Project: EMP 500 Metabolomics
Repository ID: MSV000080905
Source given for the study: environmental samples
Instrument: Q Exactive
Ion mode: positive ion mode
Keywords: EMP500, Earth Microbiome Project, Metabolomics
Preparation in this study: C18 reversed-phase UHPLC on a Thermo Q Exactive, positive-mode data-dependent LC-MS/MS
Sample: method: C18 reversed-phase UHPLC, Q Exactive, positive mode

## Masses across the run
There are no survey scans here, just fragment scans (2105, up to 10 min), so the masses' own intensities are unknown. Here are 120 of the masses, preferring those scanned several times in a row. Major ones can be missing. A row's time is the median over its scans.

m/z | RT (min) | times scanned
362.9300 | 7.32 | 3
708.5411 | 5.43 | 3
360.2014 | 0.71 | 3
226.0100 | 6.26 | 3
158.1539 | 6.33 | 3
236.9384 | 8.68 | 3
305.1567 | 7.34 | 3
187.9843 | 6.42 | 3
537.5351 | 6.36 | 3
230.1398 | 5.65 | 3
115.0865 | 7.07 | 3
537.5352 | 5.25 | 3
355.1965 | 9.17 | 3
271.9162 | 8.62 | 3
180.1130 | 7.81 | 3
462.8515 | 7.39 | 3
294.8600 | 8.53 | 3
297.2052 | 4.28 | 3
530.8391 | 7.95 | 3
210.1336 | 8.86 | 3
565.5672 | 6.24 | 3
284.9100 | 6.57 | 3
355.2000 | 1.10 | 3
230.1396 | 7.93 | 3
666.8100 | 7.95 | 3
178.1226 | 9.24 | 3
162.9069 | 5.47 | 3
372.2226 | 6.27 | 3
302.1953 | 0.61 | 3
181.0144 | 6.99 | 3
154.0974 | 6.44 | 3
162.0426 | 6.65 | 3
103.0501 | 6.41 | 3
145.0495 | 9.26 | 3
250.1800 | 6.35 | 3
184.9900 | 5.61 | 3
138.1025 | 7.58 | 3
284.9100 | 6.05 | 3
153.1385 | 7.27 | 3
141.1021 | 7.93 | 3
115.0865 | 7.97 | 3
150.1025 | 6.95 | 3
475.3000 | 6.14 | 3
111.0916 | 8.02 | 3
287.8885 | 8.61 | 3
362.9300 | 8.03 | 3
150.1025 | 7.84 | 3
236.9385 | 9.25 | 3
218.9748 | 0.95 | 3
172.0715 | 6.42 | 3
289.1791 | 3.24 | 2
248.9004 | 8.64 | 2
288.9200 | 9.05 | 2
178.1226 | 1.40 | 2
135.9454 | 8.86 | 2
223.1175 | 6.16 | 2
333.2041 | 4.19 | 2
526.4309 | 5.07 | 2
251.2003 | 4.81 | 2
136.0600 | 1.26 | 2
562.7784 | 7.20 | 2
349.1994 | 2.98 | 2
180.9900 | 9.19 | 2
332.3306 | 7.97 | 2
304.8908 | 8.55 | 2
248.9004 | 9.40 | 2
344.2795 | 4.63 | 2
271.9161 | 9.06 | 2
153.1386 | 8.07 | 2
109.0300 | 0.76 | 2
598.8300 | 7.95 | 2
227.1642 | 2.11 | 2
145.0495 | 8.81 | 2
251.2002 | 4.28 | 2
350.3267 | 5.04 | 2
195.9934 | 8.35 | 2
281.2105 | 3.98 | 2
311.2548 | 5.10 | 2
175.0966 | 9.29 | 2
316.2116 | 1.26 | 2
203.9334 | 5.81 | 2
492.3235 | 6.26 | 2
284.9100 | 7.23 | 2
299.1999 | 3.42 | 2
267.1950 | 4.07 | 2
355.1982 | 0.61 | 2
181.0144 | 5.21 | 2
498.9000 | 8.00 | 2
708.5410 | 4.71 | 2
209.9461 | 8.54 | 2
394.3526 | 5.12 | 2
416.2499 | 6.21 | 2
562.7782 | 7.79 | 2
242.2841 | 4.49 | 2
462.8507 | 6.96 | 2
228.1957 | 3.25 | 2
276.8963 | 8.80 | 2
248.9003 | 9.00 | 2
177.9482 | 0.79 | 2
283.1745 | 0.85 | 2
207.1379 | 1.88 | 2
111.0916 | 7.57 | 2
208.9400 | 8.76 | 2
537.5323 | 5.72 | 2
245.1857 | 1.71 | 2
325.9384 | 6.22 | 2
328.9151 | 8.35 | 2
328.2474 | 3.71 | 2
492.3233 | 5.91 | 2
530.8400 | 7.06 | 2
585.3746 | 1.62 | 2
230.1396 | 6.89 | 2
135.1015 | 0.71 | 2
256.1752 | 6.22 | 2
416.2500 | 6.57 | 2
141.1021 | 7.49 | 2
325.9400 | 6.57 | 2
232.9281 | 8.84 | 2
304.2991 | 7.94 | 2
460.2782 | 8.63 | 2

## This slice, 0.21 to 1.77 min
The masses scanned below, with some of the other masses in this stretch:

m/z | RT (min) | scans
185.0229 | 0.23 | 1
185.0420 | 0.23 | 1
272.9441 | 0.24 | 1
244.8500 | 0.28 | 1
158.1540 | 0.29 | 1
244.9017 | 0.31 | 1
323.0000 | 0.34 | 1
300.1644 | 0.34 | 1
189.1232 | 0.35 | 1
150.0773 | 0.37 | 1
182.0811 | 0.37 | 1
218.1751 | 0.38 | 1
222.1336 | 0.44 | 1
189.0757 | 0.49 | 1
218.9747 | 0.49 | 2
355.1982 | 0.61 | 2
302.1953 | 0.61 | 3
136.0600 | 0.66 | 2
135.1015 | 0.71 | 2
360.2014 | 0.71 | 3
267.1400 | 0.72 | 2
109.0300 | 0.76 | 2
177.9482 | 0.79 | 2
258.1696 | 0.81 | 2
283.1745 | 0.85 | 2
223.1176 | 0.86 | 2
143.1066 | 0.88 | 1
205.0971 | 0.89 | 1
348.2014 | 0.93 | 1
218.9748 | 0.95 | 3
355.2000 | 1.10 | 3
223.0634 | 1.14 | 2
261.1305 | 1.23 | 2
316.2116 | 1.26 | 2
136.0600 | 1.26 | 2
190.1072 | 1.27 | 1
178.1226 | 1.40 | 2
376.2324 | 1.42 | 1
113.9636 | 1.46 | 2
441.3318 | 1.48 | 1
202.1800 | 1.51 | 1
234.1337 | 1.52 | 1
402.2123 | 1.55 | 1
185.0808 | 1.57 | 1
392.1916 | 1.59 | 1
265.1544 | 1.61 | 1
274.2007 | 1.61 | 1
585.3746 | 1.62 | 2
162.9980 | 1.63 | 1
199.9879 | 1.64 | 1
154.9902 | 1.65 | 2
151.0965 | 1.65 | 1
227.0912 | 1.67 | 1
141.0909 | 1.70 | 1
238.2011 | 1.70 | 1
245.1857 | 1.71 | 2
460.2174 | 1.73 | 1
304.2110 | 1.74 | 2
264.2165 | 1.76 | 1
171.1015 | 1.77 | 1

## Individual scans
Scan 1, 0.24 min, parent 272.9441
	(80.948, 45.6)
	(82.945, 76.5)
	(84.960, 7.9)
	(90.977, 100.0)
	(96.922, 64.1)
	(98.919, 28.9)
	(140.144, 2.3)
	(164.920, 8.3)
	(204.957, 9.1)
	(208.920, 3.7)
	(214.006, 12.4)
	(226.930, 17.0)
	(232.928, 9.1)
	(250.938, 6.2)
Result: Likely inorganic or metal-containing ion.

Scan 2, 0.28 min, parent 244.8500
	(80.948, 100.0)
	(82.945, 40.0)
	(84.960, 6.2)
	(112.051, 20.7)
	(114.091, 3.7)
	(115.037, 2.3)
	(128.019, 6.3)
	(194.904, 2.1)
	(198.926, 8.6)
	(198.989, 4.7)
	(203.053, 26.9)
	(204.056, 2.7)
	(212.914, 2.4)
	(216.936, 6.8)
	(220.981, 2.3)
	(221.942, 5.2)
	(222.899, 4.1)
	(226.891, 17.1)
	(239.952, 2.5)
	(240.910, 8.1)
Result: Likely inorganic or metal-containing ion.

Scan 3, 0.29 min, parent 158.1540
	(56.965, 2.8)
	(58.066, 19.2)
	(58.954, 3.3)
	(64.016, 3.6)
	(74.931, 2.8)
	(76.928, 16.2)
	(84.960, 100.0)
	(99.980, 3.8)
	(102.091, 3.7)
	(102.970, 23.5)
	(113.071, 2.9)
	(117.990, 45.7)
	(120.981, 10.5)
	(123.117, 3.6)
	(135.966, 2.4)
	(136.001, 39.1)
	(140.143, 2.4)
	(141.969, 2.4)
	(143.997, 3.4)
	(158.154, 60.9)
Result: Tentative composition C9H20NO+. Much of the strong signal is not assigned to this ion.

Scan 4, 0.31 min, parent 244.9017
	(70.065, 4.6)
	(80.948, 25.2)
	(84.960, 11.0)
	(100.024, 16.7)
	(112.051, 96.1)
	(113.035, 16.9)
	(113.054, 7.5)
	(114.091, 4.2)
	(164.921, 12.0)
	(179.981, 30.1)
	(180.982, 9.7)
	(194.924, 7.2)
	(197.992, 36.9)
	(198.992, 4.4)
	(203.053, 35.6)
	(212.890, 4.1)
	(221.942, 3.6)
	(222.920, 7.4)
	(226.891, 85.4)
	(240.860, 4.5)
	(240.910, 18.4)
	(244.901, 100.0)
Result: Likely inorganic or metal-containing ion. A better scan would help confirm this.

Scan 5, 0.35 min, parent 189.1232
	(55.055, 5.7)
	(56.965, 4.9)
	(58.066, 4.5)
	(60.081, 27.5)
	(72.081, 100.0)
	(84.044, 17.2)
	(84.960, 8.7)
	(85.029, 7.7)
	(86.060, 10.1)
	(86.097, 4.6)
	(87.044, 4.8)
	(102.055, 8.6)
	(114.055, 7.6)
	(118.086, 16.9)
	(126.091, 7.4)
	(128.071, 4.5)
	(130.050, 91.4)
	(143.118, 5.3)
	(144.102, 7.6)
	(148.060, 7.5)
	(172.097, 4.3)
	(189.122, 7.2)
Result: C8H17N2O3+; most likely C8H16N2O3 as [M+H]+. No structure assigned.
Peak formulas, by exact mass: 55.055 C4H7+ (loss of C4H10N2O3); 58.066 C3H8N+ (loss of C5H9NO3); 60.081 C3H10N+ (loss of C5H7NO3); 72.081 C4H10N+ (loss of C4H7NO3); 84.044 C4H6NO+ (loss of C4H11NO2); 85.029 C4H5O2+ (loss of C4H12N2O); 86.060 C4H8NO+ (loss of C4H9NO2); 86.097 C5H12N+ (loss of C3H5NO3); 87.044 C4H7O2+ (loss of C4H10N2O); 102.055 C4H8NO2+ (loss of C4H9NO); 114.055 C5H8NO2+ (loss of C3H9NO); 118.086 C5H12NO2+ (loss of C3H5NO); 126.091 C7H12NO+ (loss of CH5NO2); 128.071 C6H10NO2+ (loss of C2H7NO); 130.050 C5H8NO3+ (loss of C3H9N); 143.118 C7H15N2O+ (loss of CH2O2); 144.102 C7H14NO2+ (loss of CH3NO); 172.097 C8H14NO3+ (loss of NH3); 189.122 precursor

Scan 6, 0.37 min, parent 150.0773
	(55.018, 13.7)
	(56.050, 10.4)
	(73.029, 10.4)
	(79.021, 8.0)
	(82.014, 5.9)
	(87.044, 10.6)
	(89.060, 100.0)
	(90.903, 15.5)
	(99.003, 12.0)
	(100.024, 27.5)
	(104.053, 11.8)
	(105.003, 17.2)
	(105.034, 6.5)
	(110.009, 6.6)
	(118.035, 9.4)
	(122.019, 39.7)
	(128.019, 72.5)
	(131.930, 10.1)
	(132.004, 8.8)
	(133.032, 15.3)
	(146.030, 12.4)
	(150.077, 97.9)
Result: Tentative composition C6H8N5+. Much of the strong signal is not assigned to this ion.

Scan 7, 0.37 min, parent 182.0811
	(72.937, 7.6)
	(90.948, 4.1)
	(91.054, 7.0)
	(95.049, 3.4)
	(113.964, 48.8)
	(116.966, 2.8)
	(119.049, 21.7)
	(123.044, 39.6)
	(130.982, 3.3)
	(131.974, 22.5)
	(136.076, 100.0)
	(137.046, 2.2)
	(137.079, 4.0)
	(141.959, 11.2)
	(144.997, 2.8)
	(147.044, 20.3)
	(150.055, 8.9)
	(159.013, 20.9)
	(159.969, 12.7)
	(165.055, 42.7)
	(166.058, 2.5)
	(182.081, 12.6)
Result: Likely Tyrosine, NC(Cc1ccc(O)cc1)C(=O)O (C9H11NO3, [M+H]+). Likely class: Carboxylic acids and derivatives.
Peak formulas, by exact mass: 91.054 C7H7+ benzyl/tropylium; 119.049 C8H7O+ (loss of CH5NO2); 123.044 C7H7O2+ (loss of C2H5NO); 136.076 C8H10NO+ tyrosine immonium; 147.044 C9H7O2+ (loss of H2O + NH3); 150.055 C8H8NO2+ (loss of CH4O); 165.055 C9H9O3+ (loss of NH3); 182.081 precursor
Candidates for C9H11NO3 [M+H]+, with the chance of each: Tyrosine, NC(Cc1ccc(O)cc1)C(=O)O, p=74%; other, p=26%

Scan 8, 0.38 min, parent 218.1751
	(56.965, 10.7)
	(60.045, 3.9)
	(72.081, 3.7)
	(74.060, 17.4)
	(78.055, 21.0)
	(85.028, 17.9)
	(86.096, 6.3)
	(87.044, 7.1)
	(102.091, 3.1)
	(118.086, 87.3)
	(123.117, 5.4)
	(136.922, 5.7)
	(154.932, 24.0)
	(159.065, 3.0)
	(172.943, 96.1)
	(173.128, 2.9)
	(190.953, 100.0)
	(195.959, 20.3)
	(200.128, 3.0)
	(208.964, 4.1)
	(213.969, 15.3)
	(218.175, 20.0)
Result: C11H24NO3+; most likely C11H23NO3 as [M+H]+. No structure assigned. Much of the strong signal is not assigned to this ion.

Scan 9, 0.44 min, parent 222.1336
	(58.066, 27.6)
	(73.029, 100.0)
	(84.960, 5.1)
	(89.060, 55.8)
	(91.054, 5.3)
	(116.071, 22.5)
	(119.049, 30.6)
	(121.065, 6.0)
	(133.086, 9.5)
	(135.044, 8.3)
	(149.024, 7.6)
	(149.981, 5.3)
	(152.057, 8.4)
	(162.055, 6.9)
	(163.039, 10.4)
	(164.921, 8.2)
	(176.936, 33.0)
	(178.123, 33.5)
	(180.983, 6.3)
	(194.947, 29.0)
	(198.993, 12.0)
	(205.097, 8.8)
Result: Tentative composition C9H20NO5+.
Peak formulas, by exact mass: 58.066 C3H8N+ (loss of C6H12O5); 73.029 C3H5O2+ (loss of C6H15NO3); 89.060 C4H9O2+ (loss of C5H11NO3); 91.054 C7H7+; 116.071 C5H10NO2+ (loss of C4H10O3); 119.049 C8H7O+; 121.065 C8H9O+; 133.086 C6H13O3+ (loss of C3H7NO2)
Candidates for C9H19NO5 [M+H]+, with the chance of each: 3-[2-[2-(2-aminoethoxy)ethoxy]ethoxy]propanoic acid, NCCOCCOCCOCCC(=O)O, p=34%; other, p=66%

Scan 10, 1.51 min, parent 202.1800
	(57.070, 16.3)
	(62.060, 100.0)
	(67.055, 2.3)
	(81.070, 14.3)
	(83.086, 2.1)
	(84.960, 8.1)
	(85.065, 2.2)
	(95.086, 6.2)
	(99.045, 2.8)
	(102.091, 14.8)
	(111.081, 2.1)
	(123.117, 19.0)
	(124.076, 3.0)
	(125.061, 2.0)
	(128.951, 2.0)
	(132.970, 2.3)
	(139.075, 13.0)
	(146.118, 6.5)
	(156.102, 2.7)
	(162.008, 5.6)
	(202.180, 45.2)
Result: Likely 4-Hydroxy-1-(2-hydroxyethyl)-2,2,6,6-tetramethylpiperidine, CC1(C)CC(O)CC(C)(C)N1CCO (C11H23NO2, [M+H]+).
Peak formulas, by exact mass: 57.070 C4H9+ (loss of C7H15NO2); 62.060 C2H8NO+ (loss of C9H16O); 81.070 C6H9+; 95.086 C7H11+; 102.091 C5H12NO+ (loss of C6H12O); 123.117 C9H15+; 146.118 C7H16NO2+ (loss of C4H8); 202.180 precursor
Candidates for C11H23NO2 [M+H]+, with the chance of each: 4-Hydroxy-1-(2-hydroxyethyl)-2,2,6,6-tetramethylpiperidine, CC1(C)CC(O)CC(C)(C)N1CCO, p=82%; other, p=18%

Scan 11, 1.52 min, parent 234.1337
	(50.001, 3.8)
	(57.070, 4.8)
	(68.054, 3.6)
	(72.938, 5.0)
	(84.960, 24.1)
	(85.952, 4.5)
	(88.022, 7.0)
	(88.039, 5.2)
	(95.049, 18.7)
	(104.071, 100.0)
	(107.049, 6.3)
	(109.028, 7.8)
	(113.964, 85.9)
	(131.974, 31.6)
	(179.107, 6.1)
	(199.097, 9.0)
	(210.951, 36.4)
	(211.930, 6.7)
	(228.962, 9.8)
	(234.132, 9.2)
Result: C10H20NO5+; most likely C10H19NO5 as [M+H]+. No structure assigned. Much of the strong signal is not assigned to this ion.

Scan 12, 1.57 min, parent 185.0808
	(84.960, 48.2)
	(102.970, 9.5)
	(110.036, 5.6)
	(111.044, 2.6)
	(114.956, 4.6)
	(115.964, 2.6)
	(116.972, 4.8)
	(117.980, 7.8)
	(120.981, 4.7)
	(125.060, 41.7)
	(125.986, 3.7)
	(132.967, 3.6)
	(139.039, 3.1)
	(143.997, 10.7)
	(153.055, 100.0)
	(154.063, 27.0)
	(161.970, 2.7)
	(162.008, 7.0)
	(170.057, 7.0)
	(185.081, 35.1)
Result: C9H13O4+; most likely C9H12O4 as [M+H]+. No structure assigned. A better scan would help confirm this.
Peak formulas, by exact mass: 125.060 C7H9O2+ (loss of C2H4O2); 153.055 C8H9O3+ (loss of CH4O); 154.063 C8H10O3+•; 185.081 precursor
Candidates for C9H12O4 [M+H]+, with the chance of each: 3,4,5-Trimethoxyphenol, COc1cc(O)cc(OC)c1OC, p=18%; 2,4,5-trimethoxyphenol, COc1cc(OC)c(OC)cc1O, p=5%; other, p=77%

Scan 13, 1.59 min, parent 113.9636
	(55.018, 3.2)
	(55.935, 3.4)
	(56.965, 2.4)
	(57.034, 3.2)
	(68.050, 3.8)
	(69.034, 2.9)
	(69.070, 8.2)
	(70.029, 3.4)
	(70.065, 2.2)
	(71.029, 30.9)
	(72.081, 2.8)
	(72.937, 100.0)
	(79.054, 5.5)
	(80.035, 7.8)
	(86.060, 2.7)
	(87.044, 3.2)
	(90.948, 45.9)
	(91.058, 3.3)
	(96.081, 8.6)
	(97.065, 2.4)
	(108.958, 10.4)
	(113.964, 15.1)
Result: Probably not a sample metabolite as such: iron adduct ion, FeC2H4NO+.

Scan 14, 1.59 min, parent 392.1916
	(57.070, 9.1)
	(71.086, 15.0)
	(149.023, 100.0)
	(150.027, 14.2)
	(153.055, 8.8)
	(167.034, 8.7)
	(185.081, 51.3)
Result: Tentative composition C17H30NO9+.
Peak formulas, by exact mass: 57.070 C4H9+; 71.086 C5H11+; 149.023 C8H5O3+; 153.055 C8H9O3+; 167.034 C8H7O4+; 185.081 C9H13O4+

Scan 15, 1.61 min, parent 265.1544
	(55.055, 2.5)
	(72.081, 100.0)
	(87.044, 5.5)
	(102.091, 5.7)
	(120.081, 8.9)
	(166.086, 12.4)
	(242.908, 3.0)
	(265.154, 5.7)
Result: Likely Valylphenylalanine, CC(C)C(N)C(=O)NC(Cc1ccccc1)C(=O)O or a close isomer (C14H20N2O3, [M+H]+). Likely class: Carboxylic acids and derivatives.
Peak formulas, by exact mass: 72.081 C4H10N+ (loss of C10H11NO3); 87.044 C4H7O2+ (loss of C10H14N2O); 102.091 C5H12NO+ (loss of C9H9NO2); 120.081 C8H10N+ (loss of C6H11NO3); 166.086 C9H12NO2+ (loss of C5H9NO); 265.154 precursor

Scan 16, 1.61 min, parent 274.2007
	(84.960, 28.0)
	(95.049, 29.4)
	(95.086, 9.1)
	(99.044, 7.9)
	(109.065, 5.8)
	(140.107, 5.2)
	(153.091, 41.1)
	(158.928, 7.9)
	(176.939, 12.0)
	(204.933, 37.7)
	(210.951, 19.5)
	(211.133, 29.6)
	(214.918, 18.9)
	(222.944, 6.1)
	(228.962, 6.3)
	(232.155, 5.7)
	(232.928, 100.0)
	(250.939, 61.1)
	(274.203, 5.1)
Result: Tentative composition C14H28NO4+. A better scan would help confirm this. Much of the strong signal is not assigned to this ion.

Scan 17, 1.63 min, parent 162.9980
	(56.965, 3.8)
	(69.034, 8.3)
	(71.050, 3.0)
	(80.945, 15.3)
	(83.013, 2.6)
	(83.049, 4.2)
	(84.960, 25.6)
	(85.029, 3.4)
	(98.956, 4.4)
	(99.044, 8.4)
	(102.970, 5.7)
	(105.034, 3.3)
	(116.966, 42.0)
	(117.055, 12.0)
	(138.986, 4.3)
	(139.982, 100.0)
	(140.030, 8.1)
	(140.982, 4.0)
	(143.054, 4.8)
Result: Likely inorganic or metal-containing ion. A better scan would help confirm this.

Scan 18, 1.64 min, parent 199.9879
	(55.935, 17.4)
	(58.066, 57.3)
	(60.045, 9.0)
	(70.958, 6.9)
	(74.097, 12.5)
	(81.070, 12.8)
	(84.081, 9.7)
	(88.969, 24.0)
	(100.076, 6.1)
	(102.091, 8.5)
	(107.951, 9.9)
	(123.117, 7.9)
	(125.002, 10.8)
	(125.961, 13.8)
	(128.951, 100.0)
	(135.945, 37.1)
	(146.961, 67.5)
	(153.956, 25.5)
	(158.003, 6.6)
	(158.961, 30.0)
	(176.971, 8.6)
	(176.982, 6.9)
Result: Likely inorganic or metal-containing ion.

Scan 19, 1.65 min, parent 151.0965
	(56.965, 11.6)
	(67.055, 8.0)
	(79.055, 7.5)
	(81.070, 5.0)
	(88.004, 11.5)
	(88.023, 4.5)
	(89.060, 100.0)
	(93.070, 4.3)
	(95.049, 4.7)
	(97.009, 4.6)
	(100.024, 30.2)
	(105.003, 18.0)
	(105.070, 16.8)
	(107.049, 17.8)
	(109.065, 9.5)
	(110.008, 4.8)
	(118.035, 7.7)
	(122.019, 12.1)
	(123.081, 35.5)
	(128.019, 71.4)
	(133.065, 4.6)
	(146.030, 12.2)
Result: Likely Triethylene glycol, OCCOCCOCCO (C6H14O4, [M+H]+). Much of the strong signal is not assigned to this ion.

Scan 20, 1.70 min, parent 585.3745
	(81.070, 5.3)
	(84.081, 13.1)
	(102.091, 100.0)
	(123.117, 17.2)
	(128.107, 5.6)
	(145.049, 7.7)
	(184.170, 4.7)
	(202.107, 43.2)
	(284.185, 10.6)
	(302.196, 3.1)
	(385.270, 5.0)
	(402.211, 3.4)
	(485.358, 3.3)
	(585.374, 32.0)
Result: Tentative composition C30H53N2O9+.
Peak formulas, by exact mass: 81.070 C6H9+; 84.081 C5H10N+; 102.091 C5H12NO+; 123.117 C9H15+; 128.107 C7H14NO+; 145.049 C6H9O4+; 184.170 C11H22NO+; 202.107 C9H16NO4+; 284.185 C15H26NO4+; 385.270 C20H37N2O5+; 585.374 precursor
Candidates for C30H52N2O9 [M+H]+, with the chance of each: CC1(C)CC(OC(=O)CCC(=O)OC2CC(C)(C)N(CCOC(=O)CCC(=O)O)C(C)(C)C2)CC(C)(C)N1CCO (in silico), p=10%; other, p=90%

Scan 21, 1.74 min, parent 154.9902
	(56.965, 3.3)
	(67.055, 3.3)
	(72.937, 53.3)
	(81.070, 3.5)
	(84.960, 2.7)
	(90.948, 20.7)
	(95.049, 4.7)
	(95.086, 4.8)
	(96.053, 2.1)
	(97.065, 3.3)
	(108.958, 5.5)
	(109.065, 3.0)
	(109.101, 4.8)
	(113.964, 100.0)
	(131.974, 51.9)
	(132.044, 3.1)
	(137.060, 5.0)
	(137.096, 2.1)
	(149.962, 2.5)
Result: Likely inorganic or metal-containing ion.

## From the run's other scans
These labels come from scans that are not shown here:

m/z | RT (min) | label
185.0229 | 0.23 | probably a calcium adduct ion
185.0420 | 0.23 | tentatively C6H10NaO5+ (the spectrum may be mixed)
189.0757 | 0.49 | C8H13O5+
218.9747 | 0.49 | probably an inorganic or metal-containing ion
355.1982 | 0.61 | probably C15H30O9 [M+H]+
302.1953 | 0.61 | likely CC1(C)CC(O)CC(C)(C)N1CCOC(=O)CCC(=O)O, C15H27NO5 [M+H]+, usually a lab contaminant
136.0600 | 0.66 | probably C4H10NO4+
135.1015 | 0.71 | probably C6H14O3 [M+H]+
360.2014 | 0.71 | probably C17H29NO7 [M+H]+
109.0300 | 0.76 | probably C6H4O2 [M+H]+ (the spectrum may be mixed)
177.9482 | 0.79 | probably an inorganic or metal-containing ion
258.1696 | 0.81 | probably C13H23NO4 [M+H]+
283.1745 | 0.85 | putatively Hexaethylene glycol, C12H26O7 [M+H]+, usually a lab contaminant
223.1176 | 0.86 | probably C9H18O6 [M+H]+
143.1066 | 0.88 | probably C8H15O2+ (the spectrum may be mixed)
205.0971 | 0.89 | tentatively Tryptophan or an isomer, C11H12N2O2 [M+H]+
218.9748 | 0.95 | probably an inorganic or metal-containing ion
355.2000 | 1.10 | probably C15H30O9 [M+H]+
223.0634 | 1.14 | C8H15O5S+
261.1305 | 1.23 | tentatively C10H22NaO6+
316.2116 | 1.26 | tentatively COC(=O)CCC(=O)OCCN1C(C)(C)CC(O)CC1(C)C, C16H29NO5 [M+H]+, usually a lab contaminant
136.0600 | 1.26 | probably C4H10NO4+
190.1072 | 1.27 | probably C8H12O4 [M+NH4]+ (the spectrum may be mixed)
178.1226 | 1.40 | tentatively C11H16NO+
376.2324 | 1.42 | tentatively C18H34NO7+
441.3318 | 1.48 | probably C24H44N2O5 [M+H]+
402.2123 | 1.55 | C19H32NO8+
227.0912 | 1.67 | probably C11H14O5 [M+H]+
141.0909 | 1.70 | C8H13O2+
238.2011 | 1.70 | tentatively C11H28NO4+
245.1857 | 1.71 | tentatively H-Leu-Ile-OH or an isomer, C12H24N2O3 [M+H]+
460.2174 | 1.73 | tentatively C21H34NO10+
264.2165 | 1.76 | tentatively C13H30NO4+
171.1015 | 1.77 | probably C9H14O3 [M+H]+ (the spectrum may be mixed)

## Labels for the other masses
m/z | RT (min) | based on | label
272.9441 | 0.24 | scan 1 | probably an inorganic or metal-containing ion
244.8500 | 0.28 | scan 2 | probably an inorganic or metal-containing ion
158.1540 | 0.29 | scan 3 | tentatively C9H20NO+ (the spectrum may be mixed)
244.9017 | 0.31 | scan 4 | probably an inorganic or metal-containing ion
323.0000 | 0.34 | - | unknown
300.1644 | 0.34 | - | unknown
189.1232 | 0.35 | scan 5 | probably C8H16N2O3 [M+H]+
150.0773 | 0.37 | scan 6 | tentatively C6H8N5+ (the spectrum may be mixed)
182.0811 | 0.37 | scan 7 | likely Tyrosine, C9H11NO3 [M+H]+
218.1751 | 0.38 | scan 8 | probably C11H23NO3 [M+H]+ (the spectrum may be mixed)
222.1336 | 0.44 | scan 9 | tentatively C9H20NO5+
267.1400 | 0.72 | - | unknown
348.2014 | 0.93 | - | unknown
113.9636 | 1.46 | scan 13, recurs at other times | probably an iron adduct ion (perhaps background, or a peak's tail)
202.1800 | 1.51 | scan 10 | likely 4-Hydroxy-1-(2-hydroxyethyl)-2,2,6,6-tetramethylpiperidine, C11H23NO2 [M+H]+, usually a lab contaminant
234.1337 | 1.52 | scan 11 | probably C10H19NO5 [M+H]+ (the spectrum may be mixed)
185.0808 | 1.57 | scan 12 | probably C9H12O4 [M+H]+
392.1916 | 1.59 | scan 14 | tentatively C17H30NO9+
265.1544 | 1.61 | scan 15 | likely Valylphenylalanine or an isomer, C14H20N2O3 [M+H]+
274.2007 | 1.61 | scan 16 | tentatively C14H28NO4+ (the spectrum may be mixed)
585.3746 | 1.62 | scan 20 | tentatively C30H53N2O9+
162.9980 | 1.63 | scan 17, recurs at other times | probably an inorganic or metal-containing ion (perhaps background, or a peak's tail)
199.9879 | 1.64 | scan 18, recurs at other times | probably an inorganic or metal-containing ion (perhaps background, or a peak's tail)
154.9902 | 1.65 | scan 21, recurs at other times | probably an inorganic or metal-containing ion (perhaps background, or a peak's tail)
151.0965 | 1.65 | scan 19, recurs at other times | likely Triethylene glycol, C6H14O4 [M+H]+ (the spectrum may be mixed), usually a lab contaminant (perhaps background, or a peak's tail)
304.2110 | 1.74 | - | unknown